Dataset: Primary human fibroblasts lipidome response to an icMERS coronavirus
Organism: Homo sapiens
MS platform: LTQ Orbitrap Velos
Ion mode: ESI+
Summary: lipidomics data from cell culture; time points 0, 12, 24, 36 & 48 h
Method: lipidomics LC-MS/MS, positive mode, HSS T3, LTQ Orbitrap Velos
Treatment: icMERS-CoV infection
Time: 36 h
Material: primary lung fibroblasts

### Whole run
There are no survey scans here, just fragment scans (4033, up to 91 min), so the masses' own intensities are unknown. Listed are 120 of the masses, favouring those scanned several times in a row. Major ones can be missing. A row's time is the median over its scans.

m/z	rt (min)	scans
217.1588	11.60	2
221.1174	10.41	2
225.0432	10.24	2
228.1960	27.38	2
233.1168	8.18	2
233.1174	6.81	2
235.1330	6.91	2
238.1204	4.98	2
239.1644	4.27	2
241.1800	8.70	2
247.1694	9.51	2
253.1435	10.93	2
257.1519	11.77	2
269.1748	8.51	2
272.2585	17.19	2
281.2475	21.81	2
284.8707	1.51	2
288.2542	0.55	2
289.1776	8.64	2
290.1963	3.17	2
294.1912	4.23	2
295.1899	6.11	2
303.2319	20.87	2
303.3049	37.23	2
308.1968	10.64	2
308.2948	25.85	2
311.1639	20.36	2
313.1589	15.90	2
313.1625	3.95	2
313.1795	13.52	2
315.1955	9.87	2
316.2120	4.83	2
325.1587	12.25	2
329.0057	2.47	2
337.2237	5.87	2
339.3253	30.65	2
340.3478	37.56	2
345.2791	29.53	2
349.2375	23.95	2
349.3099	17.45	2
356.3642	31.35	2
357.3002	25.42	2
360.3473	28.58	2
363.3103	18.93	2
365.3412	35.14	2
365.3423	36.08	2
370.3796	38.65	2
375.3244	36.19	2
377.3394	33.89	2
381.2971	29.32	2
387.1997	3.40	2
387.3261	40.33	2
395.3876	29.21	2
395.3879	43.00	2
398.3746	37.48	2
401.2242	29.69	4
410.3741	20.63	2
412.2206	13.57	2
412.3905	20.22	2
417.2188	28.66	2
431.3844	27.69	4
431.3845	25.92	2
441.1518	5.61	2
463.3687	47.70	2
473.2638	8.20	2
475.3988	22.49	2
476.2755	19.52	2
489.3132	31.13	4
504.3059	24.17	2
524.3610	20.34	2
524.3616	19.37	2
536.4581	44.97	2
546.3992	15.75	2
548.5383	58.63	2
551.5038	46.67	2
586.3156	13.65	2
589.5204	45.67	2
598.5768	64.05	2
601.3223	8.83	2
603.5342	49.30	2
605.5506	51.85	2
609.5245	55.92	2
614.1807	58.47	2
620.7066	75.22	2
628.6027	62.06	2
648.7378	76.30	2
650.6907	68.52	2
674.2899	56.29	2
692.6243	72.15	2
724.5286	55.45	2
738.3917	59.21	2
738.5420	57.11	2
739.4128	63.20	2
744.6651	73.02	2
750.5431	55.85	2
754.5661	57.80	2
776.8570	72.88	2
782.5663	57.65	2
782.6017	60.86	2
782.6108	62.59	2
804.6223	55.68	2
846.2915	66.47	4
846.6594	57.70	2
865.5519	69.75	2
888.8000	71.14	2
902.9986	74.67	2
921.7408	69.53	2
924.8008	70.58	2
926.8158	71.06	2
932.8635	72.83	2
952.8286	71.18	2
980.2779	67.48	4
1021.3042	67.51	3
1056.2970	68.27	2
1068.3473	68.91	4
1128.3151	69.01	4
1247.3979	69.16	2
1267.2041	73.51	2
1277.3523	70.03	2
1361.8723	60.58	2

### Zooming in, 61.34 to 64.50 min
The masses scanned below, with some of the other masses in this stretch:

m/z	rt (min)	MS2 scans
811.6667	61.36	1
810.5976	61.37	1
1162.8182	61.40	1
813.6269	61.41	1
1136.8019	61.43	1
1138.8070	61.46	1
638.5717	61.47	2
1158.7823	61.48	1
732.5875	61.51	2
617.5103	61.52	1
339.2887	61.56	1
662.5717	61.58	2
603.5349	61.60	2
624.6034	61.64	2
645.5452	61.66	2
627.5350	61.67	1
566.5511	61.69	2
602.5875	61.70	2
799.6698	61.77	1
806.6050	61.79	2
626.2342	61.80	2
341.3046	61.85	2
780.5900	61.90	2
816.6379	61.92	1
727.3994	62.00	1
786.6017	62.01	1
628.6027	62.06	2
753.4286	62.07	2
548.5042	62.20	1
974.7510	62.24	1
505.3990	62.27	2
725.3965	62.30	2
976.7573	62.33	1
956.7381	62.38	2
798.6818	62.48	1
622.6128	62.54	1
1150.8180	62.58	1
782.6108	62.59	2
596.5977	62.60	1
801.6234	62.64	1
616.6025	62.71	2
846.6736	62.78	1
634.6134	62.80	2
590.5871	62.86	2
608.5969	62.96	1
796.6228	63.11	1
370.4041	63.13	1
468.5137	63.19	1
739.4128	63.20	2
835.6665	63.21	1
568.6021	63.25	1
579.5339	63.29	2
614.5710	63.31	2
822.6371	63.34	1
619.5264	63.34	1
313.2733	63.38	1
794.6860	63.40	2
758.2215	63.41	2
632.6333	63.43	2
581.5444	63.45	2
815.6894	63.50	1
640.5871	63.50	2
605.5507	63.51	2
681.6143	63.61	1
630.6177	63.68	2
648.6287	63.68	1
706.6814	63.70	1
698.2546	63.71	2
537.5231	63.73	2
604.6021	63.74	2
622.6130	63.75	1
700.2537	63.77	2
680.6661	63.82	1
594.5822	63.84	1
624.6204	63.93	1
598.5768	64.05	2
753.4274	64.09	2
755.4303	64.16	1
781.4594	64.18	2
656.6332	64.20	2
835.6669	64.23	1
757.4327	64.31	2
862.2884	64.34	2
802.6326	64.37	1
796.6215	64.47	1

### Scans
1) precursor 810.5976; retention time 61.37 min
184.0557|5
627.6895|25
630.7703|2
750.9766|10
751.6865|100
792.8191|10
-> Tentative composition C46H85NO8P+. This scan alone may not settle the call. Some main peaks are unassigned, so the spectrum may be mixed.

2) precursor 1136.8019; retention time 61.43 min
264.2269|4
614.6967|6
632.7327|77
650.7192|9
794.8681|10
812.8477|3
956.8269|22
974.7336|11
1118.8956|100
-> Tentative composition C60H114NO18+. This ion alone may not settle the call.

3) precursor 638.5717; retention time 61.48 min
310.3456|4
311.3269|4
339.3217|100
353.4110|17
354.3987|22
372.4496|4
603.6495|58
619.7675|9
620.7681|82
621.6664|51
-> Tentative composition C39H76NO5+. This scan alone may not settle the call. Some main peaks are unassigned, so the spectrum may be mixed.

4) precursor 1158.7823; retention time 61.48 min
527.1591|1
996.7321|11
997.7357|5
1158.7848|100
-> Tentatively CCCCCCCCCCCCCC=CC(O)C(COC1OC(CO)C(O)C(OC2OC(CO)C(O)C(O)C2O)C1OC1OC(CO)C(O)C(O)C1O)NC(=O)CCCCCCCCCCCCCCCCCCCCCCC or a related isomer (C60H113NO18, [M+Na]+). Confidence 0.52.
Annotated peaks:
  996.7321 = C54H103NNaO13+
  1158.7848 = C60H113NNaO18+ precursor
Chance of each structure for C60H113NO18 [M+Na]+:
  CCCCCCCCCCCCCC=CC(O)C(COC1OC(CO)C(O)C(OC2OC(CO)C(O)C(O)C2O)C1OC1OC(CO)C(O)C(O)C1O)NC(=O)CCCCCCCCCCCCCCCCCCCCCCC: 0.33
  CCCCCCCCCCCCCC=CC(O)C(COC1OC(COC2OC(CO)C(OC3OC(CO)C(O)C(O)C3O)C(O)C2O)C(O)C(O)C1O)NC(=O)CCCCCCCCCCCCCCCCCCCCCCC: 0.09
  CCCCCCCCCCCCCC=CC(O)C(COC1OC(CO)C(OC2OC(CO)C(OC3OC(CO)C(O)C(O)C3O)C(O)C2O)C(O)C1O)NC(=O)CCCCCCCCCCCCCCCCCCCCCCC: 0.07
  iGb3Cer d18:1/24:0, CCCCCCCCCCCCCC=CC(O)C(COC1OC(CO)C(OC2OC(CO)C(O)C(OC3OC(CO)C(O)C(O)C3O)C2O)C(O)C1O)NC(=O)CCCCCCCCCCCCCCCCCCCCCCC: 0.05
  none of these: 0.46

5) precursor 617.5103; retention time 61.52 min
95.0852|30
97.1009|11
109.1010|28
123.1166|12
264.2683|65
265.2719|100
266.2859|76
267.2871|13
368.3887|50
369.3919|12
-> Tentative composition C37H70NaO5+. This scan alone may not settle the call.

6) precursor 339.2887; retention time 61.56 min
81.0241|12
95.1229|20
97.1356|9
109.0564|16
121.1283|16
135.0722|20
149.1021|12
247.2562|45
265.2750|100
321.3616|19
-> Tentative composition C21H39O3+. This scan alone may not settle the call. Some main peaks are unassigned, so the spectrum may be mixed.

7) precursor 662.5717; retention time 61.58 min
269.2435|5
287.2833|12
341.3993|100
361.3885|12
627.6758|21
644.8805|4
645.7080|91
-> Composition C41H76NO5+; not identified further. This scan alone may not settle the call. Some main peaks are unassigned, so the spectrum may be mixed.

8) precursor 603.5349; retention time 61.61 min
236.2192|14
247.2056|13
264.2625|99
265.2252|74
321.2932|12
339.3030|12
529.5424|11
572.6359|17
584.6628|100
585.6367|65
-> Tentative composition C39H71O4+. This scan alone may not settle the call. Some main peaks are unassigned, so the spectrum may be mixed.

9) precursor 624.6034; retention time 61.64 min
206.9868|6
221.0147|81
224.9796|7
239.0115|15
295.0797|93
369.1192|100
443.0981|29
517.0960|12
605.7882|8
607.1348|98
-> Likely siloxane background ion. This scan alone may not settle the call. Confidence 0.93.

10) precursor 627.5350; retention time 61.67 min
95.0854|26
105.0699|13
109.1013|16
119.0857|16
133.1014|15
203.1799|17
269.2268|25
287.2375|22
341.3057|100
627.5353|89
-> Tentative composition C41H71O4+. Confidence 0.87.
Annotated peaks:
  95.0854 = C7H11+
  105.0699 = C8H9+
  109.1013 = C8H13+
  119.0857 = C9H11+
  133.1014 = C10H13+
  203.1799 = C15H23+
  269.2268 = C20H29+
  287.2375 = C20H31O+
  341.3057 = C21H41O3+
  627.5353 = C41H71O4+ precursor

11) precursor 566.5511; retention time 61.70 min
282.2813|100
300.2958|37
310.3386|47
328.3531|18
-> Tentative composition C36H72NO3+. Some main peaks are unassigned, so the spectrum may be mixed.

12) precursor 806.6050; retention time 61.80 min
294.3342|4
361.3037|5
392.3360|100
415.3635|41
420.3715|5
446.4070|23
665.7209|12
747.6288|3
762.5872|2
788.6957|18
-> Composition C47H85NO7P+; not identified further. This scan alone may not settle the call.

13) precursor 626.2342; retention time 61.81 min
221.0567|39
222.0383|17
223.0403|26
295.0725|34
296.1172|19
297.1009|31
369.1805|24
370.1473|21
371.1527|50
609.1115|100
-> Likely siloxane background ion. This scan alone may not settle the call. Confidence 0.93.

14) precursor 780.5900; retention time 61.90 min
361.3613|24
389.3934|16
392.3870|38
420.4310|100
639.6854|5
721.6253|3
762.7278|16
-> Tentative composition C45H83NO7P+.
Annotated peaks:
  392.3870 = C26H50NO+

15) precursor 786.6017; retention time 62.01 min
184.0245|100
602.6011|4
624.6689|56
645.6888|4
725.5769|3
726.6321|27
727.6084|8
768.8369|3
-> Tentative composition C44H85NO8P+. This scan alone may not settle the call. Confidence 0.69.
Annotated peaks:
  184.0245 = C7H6NO5+

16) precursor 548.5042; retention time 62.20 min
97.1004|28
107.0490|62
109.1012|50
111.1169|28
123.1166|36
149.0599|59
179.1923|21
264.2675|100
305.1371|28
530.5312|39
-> Tentative composition C35H66NO3+. This scan alone may not settle the call. Confidence 0.71.
Annotated peaks:
  97.1004 = C7H13+
  107.0490 = C7H7O+
  109.1012 = C8H13+
  111.1169 = C8H15+
  123.1166 = C9H15+
  149.0599 = C9H9O2+
  264.2675 = C18H34N+
Chance of each structure for C35H62O3 [M+NH4]+:
  Irganox 1076, CCCCCCCCCCCCCCCCCCOC(=O)CCc1cc(C(C)(C)C)c(O)c(C(C)(C)C)c1: 0.10
  hexacosyl 3-(4-hydroxyphenyl)propanoate, CCCCCCCCCCCCCCCCCCCCCCCCCCOC(=O)CCc1ccc(O)cc1: 0.03
  none of these: 0.87

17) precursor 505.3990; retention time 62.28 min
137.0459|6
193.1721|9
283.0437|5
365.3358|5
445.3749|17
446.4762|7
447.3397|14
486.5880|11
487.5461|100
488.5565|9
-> Tentative composition C30H53N2O4+. This scan alone may not settle the call. Some main peaks are unassigned, so the spectrum may be mixed.

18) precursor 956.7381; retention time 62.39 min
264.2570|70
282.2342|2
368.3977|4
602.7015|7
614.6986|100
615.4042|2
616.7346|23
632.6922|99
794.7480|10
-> Composition C54H102NO12+; not identified further. This scan alone may not settle the call.

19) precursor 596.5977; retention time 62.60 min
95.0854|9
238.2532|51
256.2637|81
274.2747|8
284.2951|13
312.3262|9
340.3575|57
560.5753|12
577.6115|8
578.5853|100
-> Probably Cer 38:0;O2, C38H77NO3, as [M+H]+. Confidence 0.80.
Annotated peaks:
  95.0854 = C7H11+
  238.2532 = C16H32N+
  256.2637 = C16H34NO+
  274.2747 = C16H36NO2+
  284.2951 = C18H38NO+
  312.3262 = C20H42NO+
  340.3575 = C22H46NO+
  560.5753 = C38H74NO+ loss of 2 H2O
  578.5853 = C38H76NO2+ loss of H2O

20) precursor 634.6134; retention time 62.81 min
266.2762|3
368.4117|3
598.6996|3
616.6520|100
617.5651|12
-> Composition C41H80NO3+; not identified further. This scan alone may not settle the call. Some main peaks are unassigned, so the spectrum may be mixed.

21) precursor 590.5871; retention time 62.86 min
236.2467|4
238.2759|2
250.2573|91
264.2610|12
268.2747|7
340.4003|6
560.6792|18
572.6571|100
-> Tentative composition C39H76NO2+. Some main peaks are unassigned, so the spectrum may be mixed.

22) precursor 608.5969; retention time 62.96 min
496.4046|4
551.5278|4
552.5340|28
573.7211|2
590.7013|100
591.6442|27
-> Likely inorganic or metal-containing ion. Confidence 0.65.

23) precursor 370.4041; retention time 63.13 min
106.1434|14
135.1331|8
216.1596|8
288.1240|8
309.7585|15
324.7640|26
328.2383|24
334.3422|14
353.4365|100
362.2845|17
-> Composition C24H52NO+; not identified further. This scan alone may not settle the call. Some main peaks are unassigned, so the spectrum may be mixed.

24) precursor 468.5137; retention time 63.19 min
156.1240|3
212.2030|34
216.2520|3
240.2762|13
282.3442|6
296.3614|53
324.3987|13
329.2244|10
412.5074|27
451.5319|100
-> Tentative composition C31H66NO+. This scan alone may not settle the call. Some main peaks are unassigned, so the spectrum may be mixed.

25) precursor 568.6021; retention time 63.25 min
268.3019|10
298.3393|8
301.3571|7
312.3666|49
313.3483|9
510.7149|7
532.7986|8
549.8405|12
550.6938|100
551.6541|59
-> Tentative composition C37H78NO2+. This scan alone may not settle the call.

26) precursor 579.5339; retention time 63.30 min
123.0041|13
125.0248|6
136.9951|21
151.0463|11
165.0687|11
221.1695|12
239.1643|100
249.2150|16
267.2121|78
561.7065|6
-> Composition C37H71O4+; not identified further. This scan alone may not settle the call.

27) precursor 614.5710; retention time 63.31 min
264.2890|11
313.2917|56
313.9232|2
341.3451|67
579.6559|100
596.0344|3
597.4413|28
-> Tentative composition C37H76NO5+. This scan alone may not settle the call. Some main peaks are unassigned, so the spectrum may be mixed.

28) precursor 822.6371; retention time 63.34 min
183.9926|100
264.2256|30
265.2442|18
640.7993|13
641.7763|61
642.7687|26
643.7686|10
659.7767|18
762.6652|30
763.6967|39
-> Tentative composition C48H89NO7P+. Some main peaks are unassigned, so the spectrum may be mixed.

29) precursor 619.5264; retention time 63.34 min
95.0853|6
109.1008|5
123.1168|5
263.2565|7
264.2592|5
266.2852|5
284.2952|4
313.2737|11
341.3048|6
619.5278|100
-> Tentative composition C37H72NaO5+.
Annotated peaks:
  95.0853 = C7H11+
  109.1008 = C8H13+
  123.1168 = C9H15+
  313.2737 = C19H37O3+
  341.3048 = C21H41O3+
  619.5278 = C37H72NaO5+ precursor

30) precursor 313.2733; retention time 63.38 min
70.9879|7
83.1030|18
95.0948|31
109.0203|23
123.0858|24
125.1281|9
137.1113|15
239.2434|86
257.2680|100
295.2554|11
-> Composition C19H37O3+; not identified further. This scan alone may not settle the call. Some main peaks are unassigned, so the spectrum may be mixed.

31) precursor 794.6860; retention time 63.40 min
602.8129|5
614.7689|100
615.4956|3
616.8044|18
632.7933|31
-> Composition C48H92NO7+; not identified further. This scan alone may not settle the call. Some main peaks are unassigned, so the spectrum may be mixed.

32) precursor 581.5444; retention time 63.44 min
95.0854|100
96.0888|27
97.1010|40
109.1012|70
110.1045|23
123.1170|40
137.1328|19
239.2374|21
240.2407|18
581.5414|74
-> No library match. Formula: undetermined. Fragments with one fitting formula: 137.1328 C10H17+, 123.1170 C9H15+, 109.1012 C8H13+, 97.1010 C7H13+, 95.0854 C7H11+.

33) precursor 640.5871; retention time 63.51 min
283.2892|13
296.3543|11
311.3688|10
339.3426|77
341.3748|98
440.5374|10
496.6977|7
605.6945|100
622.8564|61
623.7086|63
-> Tentative composition C39H78NO5+. Some main peaks are unassigned, so the spectrum may be mixed.

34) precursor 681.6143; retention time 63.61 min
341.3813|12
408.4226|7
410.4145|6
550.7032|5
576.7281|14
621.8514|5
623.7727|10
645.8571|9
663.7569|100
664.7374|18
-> Likely inorganic or metal-containing ion. Confidence 0.65.

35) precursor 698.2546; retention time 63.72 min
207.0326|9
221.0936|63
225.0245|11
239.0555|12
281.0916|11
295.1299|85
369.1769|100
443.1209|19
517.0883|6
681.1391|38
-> Likely siloxane background ion. This scan alone may not settle the call. Confidence 0.93.

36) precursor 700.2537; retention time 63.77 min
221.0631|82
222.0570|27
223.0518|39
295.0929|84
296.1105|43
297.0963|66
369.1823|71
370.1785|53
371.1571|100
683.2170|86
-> Likely siloxane background ion. This scan alone may not settle the call. Confidence 0.93.

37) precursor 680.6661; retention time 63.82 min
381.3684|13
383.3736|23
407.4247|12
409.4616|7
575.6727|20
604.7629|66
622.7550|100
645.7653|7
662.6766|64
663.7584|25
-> Likely inorganic or metal-containing ion. Confidence 0.65.

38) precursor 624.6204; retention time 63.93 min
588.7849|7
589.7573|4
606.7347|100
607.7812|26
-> Tentative composition C40H80NO3+. What was isolated is the M+2 isotope of that ion.

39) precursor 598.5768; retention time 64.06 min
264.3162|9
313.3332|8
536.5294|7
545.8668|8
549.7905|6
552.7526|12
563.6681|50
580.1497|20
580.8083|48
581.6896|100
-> Tentative composition C37H76NO4+. Some main peaks are unassigned, so the spectrum may be mixed.

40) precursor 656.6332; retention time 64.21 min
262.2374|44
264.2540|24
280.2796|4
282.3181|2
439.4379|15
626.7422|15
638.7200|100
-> Composition C44H82NO2+; not identified further. This scan alone may not settle the call. Some main peaks are unassigned, so the spectrum may be mixed.

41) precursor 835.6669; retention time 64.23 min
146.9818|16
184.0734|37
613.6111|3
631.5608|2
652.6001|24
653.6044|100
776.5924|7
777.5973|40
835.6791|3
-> Lipid SM 42:2;O2 (C47H93N2O6P, [M+Na]+); chains and positions are not fixed. Confidence 0.98.
Annotated peaks:
  146.9818 = C2H5NaO4P+
  776.5924 = C44H84NNaO6P+ loss of C3H9N

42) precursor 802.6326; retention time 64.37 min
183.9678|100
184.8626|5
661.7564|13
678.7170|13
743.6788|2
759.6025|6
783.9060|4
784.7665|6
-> Tentative composition C45H89NO8P+. This scan alone may not settle the call. Some main peaks are unassigned, so the spectrum may be mixed.

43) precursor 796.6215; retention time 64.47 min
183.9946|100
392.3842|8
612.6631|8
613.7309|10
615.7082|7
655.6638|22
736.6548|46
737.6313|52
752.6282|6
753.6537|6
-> A weak lead: PC 38:2, C46H88NO8P, [M+H-H2O]+. Confidence 0.64.
Annotated peaks:
  655.6638 = C45H85NO+•
  752.6282 = C45H87NO5P+ loss of CO2

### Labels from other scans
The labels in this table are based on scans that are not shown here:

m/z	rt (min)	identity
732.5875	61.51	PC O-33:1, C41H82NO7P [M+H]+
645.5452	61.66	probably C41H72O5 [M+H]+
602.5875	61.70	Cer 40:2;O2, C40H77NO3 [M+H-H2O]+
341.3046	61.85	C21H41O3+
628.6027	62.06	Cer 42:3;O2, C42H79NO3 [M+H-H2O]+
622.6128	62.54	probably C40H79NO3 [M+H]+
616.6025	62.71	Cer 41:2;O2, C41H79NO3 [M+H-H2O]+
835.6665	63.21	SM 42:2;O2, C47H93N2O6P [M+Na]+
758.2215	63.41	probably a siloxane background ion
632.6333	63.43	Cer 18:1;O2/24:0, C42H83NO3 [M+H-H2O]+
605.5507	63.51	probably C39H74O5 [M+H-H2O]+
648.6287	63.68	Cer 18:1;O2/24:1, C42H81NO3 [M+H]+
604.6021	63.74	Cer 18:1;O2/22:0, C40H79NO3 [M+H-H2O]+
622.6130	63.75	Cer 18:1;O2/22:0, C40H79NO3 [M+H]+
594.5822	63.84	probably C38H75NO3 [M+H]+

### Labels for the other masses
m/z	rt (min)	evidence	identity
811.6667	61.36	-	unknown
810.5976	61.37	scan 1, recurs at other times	tentatively C46H85NO8P+ (the spectrum may be mixed) (perhaps background, or a peak's tail)
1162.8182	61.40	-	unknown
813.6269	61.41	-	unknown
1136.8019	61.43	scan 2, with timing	probably [M+H]+ of the molecule that gives 1158.7823 (C60H113NO18)
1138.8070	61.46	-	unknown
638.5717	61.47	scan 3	tentatively C39H76NO5+ (the spectrum may be mixed)
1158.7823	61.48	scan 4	tentatively CCCCCCCCCCCCCC=CC(O)C(COC1OC(CO)C(O)C(OC2OC(CO)C(O)C(O)C2O)C1OC1OC(CO)C(O)C(O)C1O)NC(=O)CCCCCCCCCCCCCCCCCCCCCCC or an isomer, C60H113NO18 [M+Na]+
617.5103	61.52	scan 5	tentatively C37H70NaO5+
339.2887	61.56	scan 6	tentatively C21H39O3+ (the spectrum may be mixed)
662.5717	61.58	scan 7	probably C41H76NO5+ (the spectrum may be mixed)
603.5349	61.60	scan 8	tentatively C39H71O4+ (the spectrum may be mixed)
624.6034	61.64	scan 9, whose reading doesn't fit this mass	unknown
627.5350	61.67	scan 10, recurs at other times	tentatively C41H71O4+ (perhaps background, or a peak's tail)
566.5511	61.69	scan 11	tentatively C36H72NO3+ (the spectrum may be mixed)
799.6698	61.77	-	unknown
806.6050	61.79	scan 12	probably C47H85NO7P+
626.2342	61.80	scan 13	probably a siloxane background ion
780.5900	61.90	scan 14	tentatively C45H83NO7P+
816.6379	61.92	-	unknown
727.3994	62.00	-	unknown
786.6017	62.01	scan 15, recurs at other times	tentatively C44H85NO8P+ (perhaps background, or a peak's tail)
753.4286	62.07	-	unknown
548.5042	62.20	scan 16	tentatively C35H66NO3+
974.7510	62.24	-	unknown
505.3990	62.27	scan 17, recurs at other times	tentatively C30H53N2O4+ (the spectrum may be mixed) (perhaps background, or a peak's tail)
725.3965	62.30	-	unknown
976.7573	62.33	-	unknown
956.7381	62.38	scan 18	probably C54H102NO12+
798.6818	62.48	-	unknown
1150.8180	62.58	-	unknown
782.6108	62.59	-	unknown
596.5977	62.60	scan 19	likely Cer 38:0;O2, C38H77NO3 [M+H]+
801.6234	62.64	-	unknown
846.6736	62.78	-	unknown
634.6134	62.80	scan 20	probably C41H80NO3+ (the spectrum may be mixed)
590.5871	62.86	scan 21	tentatively C39H76NO2+ (the spectrum may be mixed)
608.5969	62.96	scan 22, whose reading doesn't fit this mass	unknown
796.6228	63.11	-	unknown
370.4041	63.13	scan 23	probably C24H52NO+ (the spectrum may be mixed)
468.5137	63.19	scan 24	tentatively C31H66NO+ (the spectrum may be mixed)
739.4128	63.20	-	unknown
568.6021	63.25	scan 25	tentatively C37H78NO2+
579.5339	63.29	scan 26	probably C37H71O4+
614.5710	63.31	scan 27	tentatively C37H76NO5+ (the spectrum may be mixed)
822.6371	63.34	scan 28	tentatively C48H89NO7P+ (the spectrum may be mixed)
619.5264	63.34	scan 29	tentatively C37H72NaO5+
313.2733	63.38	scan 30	probably C19H37O3+ (the spectrum may be mixed)
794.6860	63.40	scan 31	probably C48H92NO7+ (the spectrum may be mixed)
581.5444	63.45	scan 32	unknown
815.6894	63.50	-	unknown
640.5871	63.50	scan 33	tentatively C39H78NO5+ (the spectrum may be mixed)
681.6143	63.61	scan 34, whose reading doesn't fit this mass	unknown
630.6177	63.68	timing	probably [M+H-H2O]+ of the molecule that gives 648.6287 (Cer 18:1;O2/24:1)
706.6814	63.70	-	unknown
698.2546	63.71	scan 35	probably a siloxane background ion
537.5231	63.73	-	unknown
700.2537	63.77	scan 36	probably a siloxane background ion
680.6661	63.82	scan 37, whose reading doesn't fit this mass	unknown
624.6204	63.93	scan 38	perhaps an isotope peak of C40H80NO3+
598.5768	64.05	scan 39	tentatively C37H76NO4+ (the spectrum may be mixed)
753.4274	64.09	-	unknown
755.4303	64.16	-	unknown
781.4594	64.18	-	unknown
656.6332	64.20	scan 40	probably C44H82NO2+ (the spectrum may be mixed)
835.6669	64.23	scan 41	SM 42:2;O2, C47H93N2O6P [M+Na]+
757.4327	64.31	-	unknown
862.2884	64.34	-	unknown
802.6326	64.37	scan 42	tentatively C45H89NO8P+ (the spectrum may be mixed)
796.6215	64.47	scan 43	tentatively PC 38:2, C46H88NO8P [M+H-H2O]+

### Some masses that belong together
- At 61.48 min, 2 masses probably come from one molecule, tentatively CCCCCCCCCCCCCC=CC(O)C(COC1OC(CO)C(O)C(OC2OC(CO)C(O)C(O)C2O)C1OC1OC(CO)C(O)C(O)C1O)NC(=O)CCCCCCCCCCCCCCCCCCCCCCC or an isomer (C60H113NO18): 1158.7823 [M+Na]+ and 1136.8019 [M+H]+.
- At 63.68 min, 2 masses probably come from one molecule, Cer 18:1;O2/24:1 (C42H81NO3): 648.6287 [M+H]+ and 630.6177 [M+H-H2O]+.